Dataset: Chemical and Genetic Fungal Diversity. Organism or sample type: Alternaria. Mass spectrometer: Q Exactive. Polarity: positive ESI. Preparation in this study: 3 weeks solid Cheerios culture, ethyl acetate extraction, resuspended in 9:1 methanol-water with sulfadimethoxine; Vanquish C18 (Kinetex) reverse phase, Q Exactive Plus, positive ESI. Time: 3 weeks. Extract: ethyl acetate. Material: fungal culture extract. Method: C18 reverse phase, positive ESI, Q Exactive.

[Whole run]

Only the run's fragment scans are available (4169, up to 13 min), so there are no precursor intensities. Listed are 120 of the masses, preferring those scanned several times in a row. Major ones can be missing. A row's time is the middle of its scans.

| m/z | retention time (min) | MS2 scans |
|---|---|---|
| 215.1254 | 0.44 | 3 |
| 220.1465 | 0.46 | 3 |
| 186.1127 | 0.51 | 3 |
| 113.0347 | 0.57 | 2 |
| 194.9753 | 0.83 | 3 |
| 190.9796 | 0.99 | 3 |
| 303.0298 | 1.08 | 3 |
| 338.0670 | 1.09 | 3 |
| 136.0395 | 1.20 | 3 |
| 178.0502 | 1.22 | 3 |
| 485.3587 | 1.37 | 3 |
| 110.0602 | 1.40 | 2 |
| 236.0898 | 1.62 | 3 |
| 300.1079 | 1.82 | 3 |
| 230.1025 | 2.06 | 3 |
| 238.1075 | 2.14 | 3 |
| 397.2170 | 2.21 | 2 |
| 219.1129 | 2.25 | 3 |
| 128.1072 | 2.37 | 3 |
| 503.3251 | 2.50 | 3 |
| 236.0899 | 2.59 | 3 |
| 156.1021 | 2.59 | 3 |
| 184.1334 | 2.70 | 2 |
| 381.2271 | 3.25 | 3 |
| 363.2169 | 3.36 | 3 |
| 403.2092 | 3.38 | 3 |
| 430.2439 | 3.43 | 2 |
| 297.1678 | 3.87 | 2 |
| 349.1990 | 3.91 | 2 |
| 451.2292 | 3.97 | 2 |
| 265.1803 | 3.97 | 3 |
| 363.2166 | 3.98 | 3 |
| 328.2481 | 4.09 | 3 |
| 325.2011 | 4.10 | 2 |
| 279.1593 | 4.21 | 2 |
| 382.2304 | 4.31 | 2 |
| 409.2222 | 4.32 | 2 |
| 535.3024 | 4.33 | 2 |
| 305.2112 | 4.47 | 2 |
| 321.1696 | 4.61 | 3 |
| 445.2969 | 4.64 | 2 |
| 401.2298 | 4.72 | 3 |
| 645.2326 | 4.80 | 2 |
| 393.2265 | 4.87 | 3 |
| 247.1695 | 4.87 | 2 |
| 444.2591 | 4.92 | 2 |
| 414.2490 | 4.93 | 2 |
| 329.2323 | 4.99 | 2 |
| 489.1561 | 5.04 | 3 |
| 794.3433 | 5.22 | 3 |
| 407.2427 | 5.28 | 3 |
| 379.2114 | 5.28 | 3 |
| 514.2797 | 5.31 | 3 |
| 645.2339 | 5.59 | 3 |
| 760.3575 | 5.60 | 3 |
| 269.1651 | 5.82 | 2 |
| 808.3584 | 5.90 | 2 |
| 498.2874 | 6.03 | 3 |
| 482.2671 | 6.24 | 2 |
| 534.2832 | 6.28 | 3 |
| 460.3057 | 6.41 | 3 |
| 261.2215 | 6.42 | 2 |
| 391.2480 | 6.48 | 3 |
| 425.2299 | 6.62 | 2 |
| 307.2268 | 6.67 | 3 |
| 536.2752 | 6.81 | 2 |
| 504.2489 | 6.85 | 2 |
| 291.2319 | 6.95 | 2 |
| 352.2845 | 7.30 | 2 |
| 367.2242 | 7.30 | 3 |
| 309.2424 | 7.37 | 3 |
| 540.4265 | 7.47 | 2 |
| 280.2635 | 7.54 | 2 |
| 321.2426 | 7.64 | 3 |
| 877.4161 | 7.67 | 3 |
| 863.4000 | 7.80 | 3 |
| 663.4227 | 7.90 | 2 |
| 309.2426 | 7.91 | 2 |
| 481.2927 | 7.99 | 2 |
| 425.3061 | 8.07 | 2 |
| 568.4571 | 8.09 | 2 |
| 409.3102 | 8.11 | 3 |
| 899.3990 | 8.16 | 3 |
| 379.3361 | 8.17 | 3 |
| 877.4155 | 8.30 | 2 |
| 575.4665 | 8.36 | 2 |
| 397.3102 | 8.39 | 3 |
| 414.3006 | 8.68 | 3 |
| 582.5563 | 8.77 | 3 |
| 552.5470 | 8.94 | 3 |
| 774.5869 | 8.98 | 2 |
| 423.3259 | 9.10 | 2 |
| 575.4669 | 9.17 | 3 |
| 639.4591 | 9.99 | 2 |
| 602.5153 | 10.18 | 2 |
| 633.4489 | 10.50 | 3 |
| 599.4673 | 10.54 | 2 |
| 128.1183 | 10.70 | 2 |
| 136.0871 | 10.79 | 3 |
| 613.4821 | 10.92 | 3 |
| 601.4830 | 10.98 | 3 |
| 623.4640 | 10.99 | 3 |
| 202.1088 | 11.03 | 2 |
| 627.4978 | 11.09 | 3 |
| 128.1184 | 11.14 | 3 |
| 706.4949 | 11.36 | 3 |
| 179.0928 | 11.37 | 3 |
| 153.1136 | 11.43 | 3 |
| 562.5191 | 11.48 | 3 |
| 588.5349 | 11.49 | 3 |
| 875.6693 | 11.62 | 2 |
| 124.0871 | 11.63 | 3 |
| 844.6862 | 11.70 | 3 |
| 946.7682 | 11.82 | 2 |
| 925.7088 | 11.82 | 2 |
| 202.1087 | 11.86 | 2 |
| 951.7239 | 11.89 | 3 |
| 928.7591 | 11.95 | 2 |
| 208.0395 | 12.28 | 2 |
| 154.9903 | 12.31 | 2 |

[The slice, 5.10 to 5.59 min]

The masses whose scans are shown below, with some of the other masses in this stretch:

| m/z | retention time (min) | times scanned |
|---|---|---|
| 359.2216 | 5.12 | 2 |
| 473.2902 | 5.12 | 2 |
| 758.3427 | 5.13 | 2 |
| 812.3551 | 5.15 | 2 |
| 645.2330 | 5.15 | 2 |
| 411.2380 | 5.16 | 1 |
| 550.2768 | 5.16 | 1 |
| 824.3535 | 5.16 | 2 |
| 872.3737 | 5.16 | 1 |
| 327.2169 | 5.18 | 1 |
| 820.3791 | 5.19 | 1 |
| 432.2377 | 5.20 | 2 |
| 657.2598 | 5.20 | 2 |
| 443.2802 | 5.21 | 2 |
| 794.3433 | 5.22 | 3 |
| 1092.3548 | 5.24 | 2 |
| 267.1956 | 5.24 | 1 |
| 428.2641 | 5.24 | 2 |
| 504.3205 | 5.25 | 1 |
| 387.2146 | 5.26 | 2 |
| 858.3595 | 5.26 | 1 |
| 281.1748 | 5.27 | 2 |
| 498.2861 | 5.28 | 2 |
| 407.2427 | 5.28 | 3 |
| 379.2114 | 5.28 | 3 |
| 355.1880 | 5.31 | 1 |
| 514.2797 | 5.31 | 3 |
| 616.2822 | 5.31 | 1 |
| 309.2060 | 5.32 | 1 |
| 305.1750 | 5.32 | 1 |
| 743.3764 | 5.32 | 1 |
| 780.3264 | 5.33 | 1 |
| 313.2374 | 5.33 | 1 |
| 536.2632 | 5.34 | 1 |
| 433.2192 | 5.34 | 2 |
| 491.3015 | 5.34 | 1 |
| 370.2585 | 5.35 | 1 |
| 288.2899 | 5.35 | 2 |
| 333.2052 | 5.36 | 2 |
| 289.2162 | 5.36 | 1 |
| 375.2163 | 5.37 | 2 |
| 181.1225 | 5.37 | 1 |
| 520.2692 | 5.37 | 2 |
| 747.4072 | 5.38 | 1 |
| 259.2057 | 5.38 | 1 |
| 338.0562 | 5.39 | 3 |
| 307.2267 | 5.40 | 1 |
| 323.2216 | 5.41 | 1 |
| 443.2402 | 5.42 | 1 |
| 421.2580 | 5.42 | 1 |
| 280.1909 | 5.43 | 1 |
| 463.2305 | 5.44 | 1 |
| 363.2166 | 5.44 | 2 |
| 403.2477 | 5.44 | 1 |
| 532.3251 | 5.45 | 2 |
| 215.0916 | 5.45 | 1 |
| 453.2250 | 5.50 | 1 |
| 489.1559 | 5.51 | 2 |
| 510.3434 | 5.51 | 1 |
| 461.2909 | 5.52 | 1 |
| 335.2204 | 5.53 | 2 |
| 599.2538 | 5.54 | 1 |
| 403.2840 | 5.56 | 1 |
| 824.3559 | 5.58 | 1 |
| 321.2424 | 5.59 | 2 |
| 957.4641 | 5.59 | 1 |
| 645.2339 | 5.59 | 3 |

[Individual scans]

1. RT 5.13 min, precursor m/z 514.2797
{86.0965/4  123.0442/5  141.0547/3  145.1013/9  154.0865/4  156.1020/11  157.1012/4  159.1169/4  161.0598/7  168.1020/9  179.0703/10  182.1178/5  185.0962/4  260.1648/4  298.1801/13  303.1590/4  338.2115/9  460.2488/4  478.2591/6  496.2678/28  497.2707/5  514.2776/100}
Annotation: Composition C29H40NO7+; not identified further.
Annotated peaks:
- m/z 86.0965 C5H12N+
- m/z 123.0442 C7H7O2+
- m/z 141.0547 C7H9O3+
- m/z 145.1013 C11H13+
- m/z 154.0865 C8H12NO2+
- m/z 156.1020 C8H14NO2+
- m/z 157.1012 C12H13+
- m/z 159.1169 C12H15+
- m/z 161.0598 C10H9O2+
- m/z 168.1020 C9H14NO2+
- m/z 179.0703 C10H11O3+
- m/z 182.1178 C10H16NO2+
- m/z 185.0962 C13H13O+
- m/z 260.1648 C16H22NO2+
- m/z 298.1801 C19H24NO2+
- m/z 303.1590 C18H23O4+
- m/z 338.2115 C22H28NO2+
- m/z 460.2488 C29H34NO4+
- m/z 478.2591 C29H36NO5+
- m/z 514.2776 C29H40NO7+ precursor

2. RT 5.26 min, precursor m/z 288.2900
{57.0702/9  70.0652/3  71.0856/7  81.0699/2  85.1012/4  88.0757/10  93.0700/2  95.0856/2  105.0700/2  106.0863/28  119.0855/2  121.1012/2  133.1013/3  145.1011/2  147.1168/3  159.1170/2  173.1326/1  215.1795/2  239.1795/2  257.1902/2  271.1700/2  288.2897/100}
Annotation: Composition C17H38NO2+; not identified further.
Annotated peaks:
- m/z 57.0702 C4H9+
- m/z 71.0856 C5H11+
- m/z 81.0699 C6H9+
- m/z 85.1012 C6H13+
- m/z 93.0700 C7H9+
- m/z 95.0856 C7H11+
- m/z 288.2897 C17H38NO2+ precursor

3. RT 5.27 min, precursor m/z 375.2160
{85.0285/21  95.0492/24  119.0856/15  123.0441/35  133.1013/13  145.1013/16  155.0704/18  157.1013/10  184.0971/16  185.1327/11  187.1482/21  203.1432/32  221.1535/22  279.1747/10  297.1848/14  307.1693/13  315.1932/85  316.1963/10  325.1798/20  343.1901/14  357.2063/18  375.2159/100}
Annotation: Ion formula probably C22H31O5+.
Annotated peaks:
- m/z 85.0285 C4H5O2+
- m/z 95.0492 C6H7O+
- m/z 119.0856 C9H11+
- m/z 123.0441 C7H7O2+
- m/z 133.1013 C10H13+
- m/z 145.1013 C11H13+
- m/z 155.0704 C8H11O3+
- m/z 157.1013 C12H13+
- m/z 185.1327 C14H17+
- m/z 187.1482 C14H19+
- m/z 203.1432 C14H19O+
- m/z 221.1535 C14H21O2+
- m/z 279.1747 C20H23O+
- m/z 297.1848 C20H25O2+
- m/z 307.1693 C21H23O2+
- m/z 325.1798 C21H25O3+
- m/z 343.1901 C21H27O4+
- m/z 357.2063 C22H29O4+
- m/z 375.2159 C22H31O5+ precursor

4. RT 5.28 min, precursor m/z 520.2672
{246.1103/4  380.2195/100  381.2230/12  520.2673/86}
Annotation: Likely formula C29H39NO6 ([M+Na]+, ion C29H39NNaO6+).
Annotated peaks:
- m/z 380.2195 C22H31NNaO3+
- m/z 520.2673 C29H39NNaO6+ precursor

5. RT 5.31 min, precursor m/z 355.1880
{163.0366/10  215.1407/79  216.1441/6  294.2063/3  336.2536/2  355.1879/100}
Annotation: Likely formula C20H28O4 ([M+Na]+, ion C20H28NaO4+).
Annotated peaks:
- m/z 163.0366 C7H8NaO3+
- m/z 215.1407 C13H20NaO+
- m/z 355.1879 C20H28NaO4+ precursor

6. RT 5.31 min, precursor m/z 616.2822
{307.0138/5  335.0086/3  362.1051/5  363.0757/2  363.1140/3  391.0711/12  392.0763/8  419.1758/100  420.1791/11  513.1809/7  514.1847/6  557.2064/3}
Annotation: Candidate ion formulas, none certain: C25H46NO16+ 0.47.

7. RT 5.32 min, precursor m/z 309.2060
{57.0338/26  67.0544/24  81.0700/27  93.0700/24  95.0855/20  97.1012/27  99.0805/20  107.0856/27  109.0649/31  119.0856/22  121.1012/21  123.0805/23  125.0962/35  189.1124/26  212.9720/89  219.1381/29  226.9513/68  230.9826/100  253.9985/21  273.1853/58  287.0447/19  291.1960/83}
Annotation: Composition C18H29O4+; not identified further.
Annotated peaks:
- m/z 57.0338 C3H5O+
- m/z 67.0544 C5H7+
- m/z 81.0700 C6H9+
- m/z 93.0700 C7H9+
- m/z 95.0855 C7H11+
- m/z 97.1012 C7H13+
- m/z 99.0805 C6H11O+
- m/z 107.0856 C8H11+
- m/z 109.0649 C7H9O+
- m/z 119.0856 C9H11+
- m/z 123.0805 C8H11O+
- m/z 125.0962 C8H13O+
- m/z 189.1124 C9H17O4+
- m/z 219.1381 C14H19O2+
- m/z 273.1853 C18H25O2+
- m/z 291.1960 C18H27O3+

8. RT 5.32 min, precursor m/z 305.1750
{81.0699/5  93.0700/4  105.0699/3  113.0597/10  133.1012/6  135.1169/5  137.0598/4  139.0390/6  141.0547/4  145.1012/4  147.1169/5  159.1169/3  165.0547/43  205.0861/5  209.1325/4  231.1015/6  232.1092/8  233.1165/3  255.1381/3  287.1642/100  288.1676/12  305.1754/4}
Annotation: Composition C18H25O4+; not identified further.
Annotated peaks:
- m/z 81.0699 C6H9+
- m/z 93.0700 C7H9+
- m/z 113.0597 C6H9O2+
- m/z 133.1012 C10H13+
- m/z 135.1169 C10H15+
- m/z 137.0598 C8H9O2+
- m/z 139.0390 C7H7O3+
- m/z 145.1012 C11H13+
- m/z 147.1169 C11H15+
- m/z 165.0547 C9H9O3+
- m/z 205.0861 C12H13O3+
- m/z 231.1015 C14H15O3+
- m/z 287.1642 C18H23O3+
- m/z 305.1754 C18H25O4+ precursor

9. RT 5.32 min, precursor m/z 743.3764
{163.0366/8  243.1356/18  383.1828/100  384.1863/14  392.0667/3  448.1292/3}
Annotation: Ion formula probably C42H56NaO10+. Likely class: Naphthopyrans.
Annotated peaks:
- m/z 163.0366 C7H8NaO3+
- m/z 243.1356 C14H20NaO2+
- m/z 383.1828 C21H28NaO5+

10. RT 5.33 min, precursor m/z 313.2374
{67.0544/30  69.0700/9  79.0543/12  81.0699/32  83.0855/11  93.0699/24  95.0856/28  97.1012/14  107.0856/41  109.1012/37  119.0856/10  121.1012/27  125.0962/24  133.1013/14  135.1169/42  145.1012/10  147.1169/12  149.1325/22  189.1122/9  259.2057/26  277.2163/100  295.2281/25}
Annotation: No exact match. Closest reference: FA 18:2;O3 ([M+H-H2O]+ 311.2217), shifted by +2.0157 (+H2). Ion formula C18H33O4+. Most simply two more hydrogens (a reduced form), position undetermined. The formula is firmer than the structure.
Annotated peaks:
- m/z 67.0544 C5H7+
- m/z 69.0700 C5H9+
- m/z 79.0543 C6H7+
- m/z 81.0699 C6H9+
- m/z 83.0855 C6H11+
- m/z 93.0699 C7H9+
- m/z 95.0856 C7H11+
- m/z 97.1012 C7H13+
- m/z 107.0856 C8H11+
- m/z 109.1012 C8H13+
- m/z 119.0856 C9H11+
- m/z 125.0962 C8H13O+
- m/z 133.1013 C10H13+
- m/z 135.1169 C10H15+
- m/z 145.1012 C11H13+
- m/z 147.1169 C11H15+
- m/z 149.1325 C11H17+
- m/z 259.2057 C18H27O+
- m/z 277.2163 C18H29O2+

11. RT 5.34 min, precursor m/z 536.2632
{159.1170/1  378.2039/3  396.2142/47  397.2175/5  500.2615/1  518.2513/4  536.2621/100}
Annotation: Likely formula C29H39NO7 ([M+Na]+, ion C29H39NNaO7+).
Annotated peaks:
- m/z 378.2039 C22H29NNaO3+
- m/z 396.2142 C22H31NNaO4+
- m/z 518.2513 C29H37NNaO6+
- m/z 536.2621 C29H39NNaO7+ precursor

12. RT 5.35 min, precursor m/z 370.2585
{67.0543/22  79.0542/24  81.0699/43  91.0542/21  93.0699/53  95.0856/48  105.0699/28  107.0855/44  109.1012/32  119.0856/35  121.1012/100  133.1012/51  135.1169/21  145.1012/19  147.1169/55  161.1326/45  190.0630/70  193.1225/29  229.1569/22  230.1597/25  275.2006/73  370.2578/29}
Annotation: Likely formula C20H32O5 ([M+NH4]+, ion C20H36NO5+).
Annotated peaks:
- m/z 67.0543 C5H7+
- m/z 79.0542 C6H7+
- m/z 81.0699 C6H9+
- m/z 91.0542 C7H7+
- m/z 93.0699 C7H9+
- m/z 95.0856 C7H11+
- m/z 105.0699 C8H9+
- m/z 107.0855 C8H11+
- m/z 109.1012 C8H13+
- m/z 119.0856 C9H11+
- m/z 133.1012 C10H13+
- m/z 135.1169 C10H15+
- m/z 145.1012 C11H13+
- m/z 147.1169 C11H15+
- m/z 161.1326 C12H17+
- m/z 190.0630 C11H10O3+•
- m/z 193.1225 C12H17O2+
- m/z 275.2006 C18H27O2+
- m/z 370.2578 C20H36NO5+ precursor

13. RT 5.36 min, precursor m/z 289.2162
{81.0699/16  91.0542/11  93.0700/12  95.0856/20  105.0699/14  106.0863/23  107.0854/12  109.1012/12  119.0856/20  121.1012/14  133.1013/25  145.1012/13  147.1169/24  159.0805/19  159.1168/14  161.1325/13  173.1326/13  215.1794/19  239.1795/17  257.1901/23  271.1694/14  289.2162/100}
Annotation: Composition C19H29O2+; not identified further.
Annotated peaks:
- m/z 81.0699 C6H9+
- m/z 91.0542 C7H7+
- m/z 93.0700 C7H9+
- m/z 95.0856 C7H11+
- m/z 105.0699 C8H9+
- m/z 107.0854 C8H11+
- m/z 109.1012 C8H13+
- m/z 119.0856 C9H11+
- m/z 133.1013 C10H13+
- m/z 145.1012 C11H13+
- m/z 147.1169 C11H15+
- m/z 159.0805 C11H11O+
- m/z 159.1168 C12H15+
- m/z 161.1325 C12H17+
- m/z 173.1326 C13H17+
- m/z 215.1794 C16H23+
- m/z 239.1795 C18H23+
- m/z 257.1901 C18H25O+
- m/z 289.2162 C19H29O2+ precursor

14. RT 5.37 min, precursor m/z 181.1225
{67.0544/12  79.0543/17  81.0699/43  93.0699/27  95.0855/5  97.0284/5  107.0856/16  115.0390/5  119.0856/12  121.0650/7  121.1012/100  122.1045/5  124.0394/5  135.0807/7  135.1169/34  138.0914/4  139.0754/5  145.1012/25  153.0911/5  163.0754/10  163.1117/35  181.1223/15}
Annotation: Likely formula C11H16O2 ([M+H]+, ion C11H17O2+).
Annotated peaks:
- m/z 67.0544 C5H7+
- m/z 79.0543 C6H7+
- m/z 81.0699 C6H9+
- m/z 93.0699 C7H9+
- m/z 95.0855 C7H11+
- m/z 97.0284 C5H5O2+
- m/z 107.0856 C8H11+
- m/z 119.0856 C9H11+
- m/z 121.0650 C8H9O+
- m/z 135.0807 C9H11O+
- m/z 135.1169 C10H15+
- m/z 139.0754 C8H11O2+
- m/z 145.1012 C11H13+
- m/z 153.0911 C9H13O2+
- m/z 163.1117 C11H15O+
- m/z 181.1223 C11H17O2+ precursor

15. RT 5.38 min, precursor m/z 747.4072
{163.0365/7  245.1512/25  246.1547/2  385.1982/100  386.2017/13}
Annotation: Composition C42H60NaO10+; not identified further. Likely class: Naphthopyrans.
Annotated peaks:
- m/z 163.0365 C7H8NaO3+
- m/z 245.1512 C14H22NaO2+
- m/z 385.1982 C21H30NaO5+

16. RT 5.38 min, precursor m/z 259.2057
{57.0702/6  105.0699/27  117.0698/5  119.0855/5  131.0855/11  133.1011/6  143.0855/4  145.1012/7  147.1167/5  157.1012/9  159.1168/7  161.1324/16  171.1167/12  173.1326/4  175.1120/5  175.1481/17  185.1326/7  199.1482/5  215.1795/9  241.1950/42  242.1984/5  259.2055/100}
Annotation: Composition C18H27O+; not identified further. Likely class: Fatty Acyls.
Annotated peaks:
- m/z 57.0702 C4H9+
- m/z 105.0699 C8H9+
- m/z 117.0698 C9H9+
- m/z 119.0855 C9H11+
- m/z 131.0855 C10H11+
- m/z 133.1011 C10H13+
- m/z 143.0855 C11H11+
- m/z 145.1012 C11H13+
- m/z 147.1167 C11H15+
- m/z 157.1012 C12H13+
- m/z 159.1168 C12H15+
- m/z 161.1324 C12H17+
- m/z 171.1167 C13H15+
- m/z 173.1326 C13H17+
- m/z 175.1120 C12H15O+
- m/z 175.1481 C13H19+
- m/z 185.1326 C14H17+
- m/z 199.1482 C15H19+
- m/z 215.1795 C16H23+
- m/z 241.1950 C18H25+
- m/z 259.2055 C18H27O+ precursor

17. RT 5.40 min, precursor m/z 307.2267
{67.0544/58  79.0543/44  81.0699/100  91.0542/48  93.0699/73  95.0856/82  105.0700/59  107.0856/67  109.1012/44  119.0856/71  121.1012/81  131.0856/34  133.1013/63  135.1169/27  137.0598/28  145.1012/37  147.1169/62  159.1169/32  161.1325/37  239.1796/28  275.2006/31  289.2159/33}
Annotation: Composition C19H31O3+; not identified further.
Annotated peaks:
- m/z 67.0544 C5H7+
- m/z 79.0543 C6H7+
- m/z 81.0699 C6H9+
- m/z 91.0542 C7H7+
- m/z 93.0699 C7H9+
- m/z 95.0856 C7H11+
- m/z 105.0700 C8H9+
- m/z 107.0856 C8H11+
- m/z 109.1012 C8H13+
- m/z 119.0856 C9H11+
- m/z 131.0856 C10H11+
- m/z 133.1013 C10H13+
- m/z 135.1169 C10H15+
- m/z 137.0598 C8H9O2+
- m/z 145.1012 C11H13+
- m/z 147.1169 C11H15+
- m/z 159.1169 C12H15+
- m/z 161.1325 C12H17+
- m/z 239.1796 C18H23+
- m/z 275.2006 C18H27O2+
- m/z 289.2159 C19H29O2+

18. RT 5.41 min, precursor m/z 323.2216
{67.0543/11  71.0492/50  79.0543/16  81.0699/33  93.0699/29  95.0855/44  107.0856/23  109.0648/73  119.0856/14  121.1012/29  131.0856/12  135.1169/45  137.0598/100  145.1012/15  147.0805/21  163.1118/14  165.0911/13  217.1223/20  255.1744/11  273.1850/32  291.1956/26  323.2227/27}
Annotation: Composition C19H31O4+; not identified further.
Annotated peaks:
- m/z 67.0543 C5H7+
- m/z 71.0492 C4H7O+
- m/z 79.0543 C6H7+
- m/z 81.0699 C6H9+
- m/z 93.0699 C7H9+
- m/z 95.0855 C7H11+
- m/z 107.0856 C8H11+
- m/z 109.0648 C7H9O+
- m/z 119.0856 C9H11+
- m/z 131.0856 C10H11+
- m/z 135.1169 C10H15+
- m/z 137.0598 C8H9O2+
- m/z 145.1012 C11H13+
- m/z 147.0805 C10H11O+
- m/z 163.1118 C11H15O+
- m/z 165.0911 C10H13O2+
- m/z 255.1744 C18H23O+
- m/z 273.1850 C18H25O2+
- m/z 291.1956 C18H27O3+
- m/z 323.2227 C19H31O4+ precursor

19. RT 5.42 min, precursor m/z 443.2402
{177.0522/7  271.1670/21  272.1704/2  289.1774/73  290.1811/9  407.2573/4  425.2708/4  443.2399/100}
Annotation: Likely formula C24H36O6 ([M+Na]+, ion C24H36NaO6+). Likely class: Prenol lipids.
Annotated peaks:
- m/z 177.0522 C8H10NaO3+
- m/z 271.1670 C16H24NaO2+
- m/z 289.1774 C16H26NaO3+
- m/z 443.2399 C24H36NaO6+ precursor

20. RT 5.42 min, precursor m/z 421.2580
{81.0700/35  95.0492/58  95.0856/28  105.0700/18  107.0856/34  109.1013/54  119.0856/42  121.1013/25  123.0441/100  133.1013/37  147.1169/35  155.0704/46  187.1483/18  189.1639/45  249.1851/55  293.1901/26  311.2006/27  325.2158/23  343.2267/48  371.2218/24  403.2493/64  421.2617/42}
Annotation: Appears at about the same time as scan 19, and together they fit one molecule, C24H36O6, as [M+Na]+ there and [M+H]+ here. That would make the ion C24H37O6+.
Annotated peaks:
- m/z 81.0700 C6H9+
- m/z 95.0492 C6H7O+
- m/z 95.0856 C7H11+
- m/z 105.0700 C8H9+
- m/z 107.0856 C8H11+
- m/z 109.1013 C8H13+
- m/z 119.0856 C9H11+
- m/z 123.0441 C7H7O2+
- m/z 133.1013 C10H13+
- m/z 147.1169 C11H15+
- m/z 155.0704 C8H11O3+
- m/z 187.1483 C14H19+
- m/z 189.1639 C14H21+
- m/z 249.1851 C16H25O2+
- m/z 293.1901 C21H25O+
- m/z 311.2006 C21H27O2+
- m/z 325.2158 C22H29O2+
- m/z 343.2267 C22H31O3+
- m/z 371.2218 C23H31O4+
- m/z 403.2493 C24H35O5+
- m/z 421.2617 C24H37O6+ precursor

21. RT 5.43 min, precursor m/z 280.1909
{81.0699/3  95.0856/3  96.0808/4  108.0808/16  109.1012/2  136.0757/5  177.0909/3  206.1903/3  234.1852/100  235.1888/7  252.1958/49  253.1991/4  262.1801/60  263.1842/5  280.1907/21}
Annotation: Likely formula C16H25NO3 ([M+H]+, ion C16H26NO3+).
Annotated peaks:
- m/z 96.0808 C6H10N+
- m/z 108.0808 C7H10N+
- m/z 136.0757 C8H10NO+
- m/z 234.1852 C15H24NO+
- m/z 252.1958 C15H26NO2+
- m/z 262.1801 C16H24NO2+
- m/z 280.1907 C16H26NO3+ precursor

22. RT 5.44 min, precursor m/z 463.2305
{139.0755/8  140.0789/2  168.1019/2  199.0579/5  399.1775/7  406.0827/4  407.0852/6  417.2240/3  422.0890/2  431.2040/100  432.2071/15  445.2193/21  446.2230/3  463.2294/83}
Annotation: Likely formula C23H36O8 ([M+Na]+, ion C23H36NaO8+).
Annotated peaks:
- m/z 139.0755 C8H11O2+
- m/z 199.0579 C7H12NaO5+
- m/z 431.2040 C22H32NaO7+
- m/z 445.2193 C23H34NaO7+
- m/z 463.2294 C23H36NaO8+ precursor

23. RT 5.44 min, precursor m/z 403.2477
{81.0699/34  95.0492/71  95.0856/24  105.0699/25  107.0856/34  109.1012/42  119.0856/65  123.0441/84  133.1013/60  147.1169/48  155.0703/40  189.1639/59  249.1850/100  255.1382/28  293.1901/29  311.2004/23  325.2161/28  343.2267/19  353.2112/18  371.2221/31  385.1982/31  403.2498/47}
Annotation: Composition C24H35O5+; not identified further. Likely class: Prenol lipids.
Annotated peaks:
- m/z 81.0699 C6H9+
- m/z 95.0492 C6H7O+
- m/z 95.0856 C7H11+
- m/z 105.0699 C8H9+
- m/z 107.0856 C8H11+
- m/z 109.1012 C8H13+
- m/z 119.0856 C9H11+
- m/z 123.0441 C7H7O2+
- m/z 133.1013 C10H13+
- m/z 147.1169 C11H15+
- m/z 155.0703 C8H11O3+
- m/z 189.1639 C14H21+
- m/z 249.1850 C16H25O2+
- m/z 255.1382 C17H19O2+
- m/z 293.1901 C21H25O+
- m/z 311.2004 C21H27O2+
- m/z 325.2161 C22H29O2+
- m/z 343.2267 C22H31O3+
- m/z 353.2112 C23H29O3+
- m/z 371.2221 C23H31O4+
- m/z 403.2498 C24H35O5+ precursor

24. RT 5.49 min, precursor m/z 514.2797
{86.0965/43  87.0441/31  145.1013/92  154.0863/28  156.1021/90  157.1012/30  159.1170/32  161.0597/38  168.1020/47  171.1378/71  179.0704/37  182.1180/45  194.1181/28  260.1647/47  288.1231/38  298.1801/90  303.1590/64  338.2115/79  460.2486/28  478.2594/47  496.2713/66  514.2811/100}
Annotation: Appears at about the same time as scan 11, and together they fit one molecule, C29H39NO7, as [M+Na]+ there and [M+H]+ here. So this ion is probably C29H40NO7+.
Annotated peaks:
- m/z 86.0965 C5H12N+
- m/z 87.0441 C4H7O2+
- m/z 145.1013 C11H13+
- m/z 154.0863 C8H12NO2+
- m/z 156.1021 C8H14NO2+
- m/z 157.1012 C12H13+
- m/z 159.1170 C12H15+
- m/z 161.0597 C10H9O2+
- m/z 168.1020 C9H14NO2+
- m/z 171.1378 C10H19O2+
- m/z 179.0704 C10H11O3+
- m/z 182.1180 C10H16NO2+
- m/z 194.1181 C11H16NO2+
- m/z 260.1647 C16H22NO2+
- m/z 288.1231 C16H18NO4+
- m/z 298.1801 C19H24NO2+
- m/z 303.1590 C18H23O4+
- m/z 338.2115 C22H28NO2+
- m/z 460.2486 C29H34NO4+
- m/z 478.2594 C29H36NO5+
- m/z 496.2713 C29H38NO6+
- m/z 514.2811 C29H40NO7+ precursor

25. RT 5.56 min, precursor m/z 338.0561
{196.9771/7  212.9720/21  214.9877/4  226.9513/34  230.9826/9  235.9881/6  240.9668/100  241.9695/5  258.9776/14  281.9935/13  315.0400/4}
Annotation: Reads as inorganic or metal-containing ion.

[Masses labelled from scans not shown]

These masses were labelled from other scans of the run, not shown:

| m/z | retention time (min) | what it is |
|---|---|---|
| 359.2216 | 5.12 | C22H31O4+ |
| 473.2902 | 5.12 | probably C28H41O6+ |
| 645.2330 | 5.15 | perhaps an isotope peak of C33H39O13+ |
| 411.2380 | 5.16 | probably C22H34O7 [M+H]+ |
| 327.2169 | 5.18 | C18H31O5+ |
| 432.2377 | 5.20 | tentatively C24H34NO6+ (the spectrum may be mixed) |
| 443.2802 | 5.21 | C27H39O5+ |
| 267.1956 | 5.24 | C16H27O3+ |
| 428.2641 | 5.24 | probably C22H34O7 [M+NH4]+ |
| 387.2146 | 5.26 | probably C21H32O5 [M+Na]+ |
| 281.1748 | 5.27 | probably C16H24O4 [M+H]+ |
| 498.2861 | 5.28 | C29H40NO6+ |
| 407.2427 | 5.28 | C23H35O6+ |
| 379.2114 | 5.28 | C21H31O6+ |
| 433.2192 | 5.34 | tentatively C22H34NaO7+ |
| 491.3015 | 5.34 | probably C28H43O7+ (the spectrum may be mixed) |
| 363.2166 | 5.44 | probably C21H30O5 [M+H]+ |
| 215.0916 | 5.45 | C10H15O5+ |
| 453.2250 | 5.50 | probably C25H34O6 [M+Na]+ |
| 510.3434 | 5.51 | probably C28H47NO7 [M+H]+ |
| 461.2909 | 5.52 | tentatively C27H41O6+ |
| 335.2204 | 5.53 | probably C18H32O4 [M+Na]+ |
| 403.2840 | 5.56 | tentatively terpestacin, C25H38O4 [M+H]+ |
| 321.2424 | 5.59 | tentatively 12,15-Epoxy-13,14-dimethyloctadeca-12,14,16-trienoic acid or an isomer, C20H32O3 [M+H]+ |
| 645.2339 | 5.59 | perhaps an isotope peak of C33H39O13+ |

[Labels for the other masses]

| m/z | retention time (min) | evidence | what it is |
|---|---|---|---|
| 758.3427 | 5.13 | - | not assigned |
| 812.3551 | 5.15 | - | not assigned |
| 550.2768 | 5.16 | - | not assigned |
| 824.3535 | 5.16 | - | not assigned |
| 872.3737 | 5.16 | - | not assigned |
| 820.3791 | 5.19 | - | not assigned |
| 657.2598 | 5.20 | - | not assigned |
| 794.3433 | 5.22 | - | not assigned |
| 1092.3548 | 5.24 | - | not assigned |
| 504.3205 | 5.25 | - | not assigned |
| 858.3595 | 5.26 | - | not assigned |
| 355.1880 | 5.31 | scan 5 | probably C20H28O4 [M+Na]+ |
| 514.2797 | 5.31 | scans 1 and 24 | C29H40NO7+ |
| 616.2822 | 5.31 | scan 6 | not assigned |
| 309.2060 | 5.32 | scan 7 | C18H29O4+ |
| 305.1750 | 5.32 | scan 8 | C18H25O4+ |
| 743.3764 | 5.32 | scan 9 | tentatively C42H56NaO10+ |
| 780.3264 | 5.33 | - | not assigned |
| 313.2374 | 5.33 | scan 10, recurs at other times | C18H33O4+ (perhaps background, or a peak's tail) |
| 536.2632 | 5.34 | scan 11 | probably C29H39NO7 [M+Na]+ |
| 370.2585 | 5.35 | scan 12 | probably C20H32O5 [M+NH4]+ |
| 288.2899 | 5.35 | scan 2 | C17H38NO2+ |
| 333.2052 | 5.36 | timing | probably [M+H]+ of the molecule that gives 355.1880 (C20H28O4) |
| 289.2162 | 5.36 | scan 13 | C19H29O2+ |
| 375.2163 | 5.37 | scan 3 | tentatively C22H31O5+ |
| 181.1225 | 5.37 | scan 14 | probably C11H16O2 [M+H]+ |
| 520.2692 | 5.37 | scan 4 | probably C29H39NO6 [M+Na]+ |
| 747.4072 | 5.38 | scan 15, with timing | probably [2M+Na]+ of the molecule that gives 363.2166 (C21H30O5) |
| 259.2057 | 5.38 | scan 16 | C18H27O+ |
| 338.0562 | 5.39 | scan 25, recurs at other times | probably an inorganic or metal-containing ion (perhaps background, or a peak's tail) |
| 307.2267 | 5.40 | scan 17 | C19H31O3+ |
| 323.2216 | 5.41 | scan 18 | C19H31O4+ |
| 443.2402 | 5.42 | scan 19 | probably C24H36O6 [M+Na]+ |
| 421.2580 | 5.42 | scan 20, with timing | probably [M+H]+ of the molecule that gives 443.2402 (C24H36O6) |
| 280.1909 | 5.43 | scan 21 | probably C16H25NO3 [M+H]+ |
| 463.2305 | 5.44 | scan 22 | probably C23H36O8 [M+Na]+ |
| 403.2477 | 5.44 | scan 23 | C24H35O5+ |
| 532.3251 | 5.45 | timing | probably [M+Na]+ of the molecule that gives 510.3434 (C28H47NO7) |
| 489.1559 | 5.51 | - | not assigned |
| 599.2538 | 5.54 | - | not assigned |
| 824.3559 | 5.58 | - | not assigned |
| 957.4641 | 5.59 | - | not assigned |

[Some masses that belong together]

- At 5.31 min, 2 masses probably come from one molecule, C20H28O4: 355.1880 [M+Na]+ and 333.2052 [M+H]+.
- At 5.42 min, 2 masses probably come from one molecule, C24H36O6: 443.2402 [M+Na]+ and 421.2580 [M+H]+.
- At 5.44 min, 2 masses probably come from one molecule, C21H30O5: 363.2166 [M+H]+ and 747.4072 [2M+Na]+.
- At 5.51 min, 2 masses probably come from one molecule, C28H47NO7: 510.3434 [M+H]+ and 532.3251 [M+Na]+.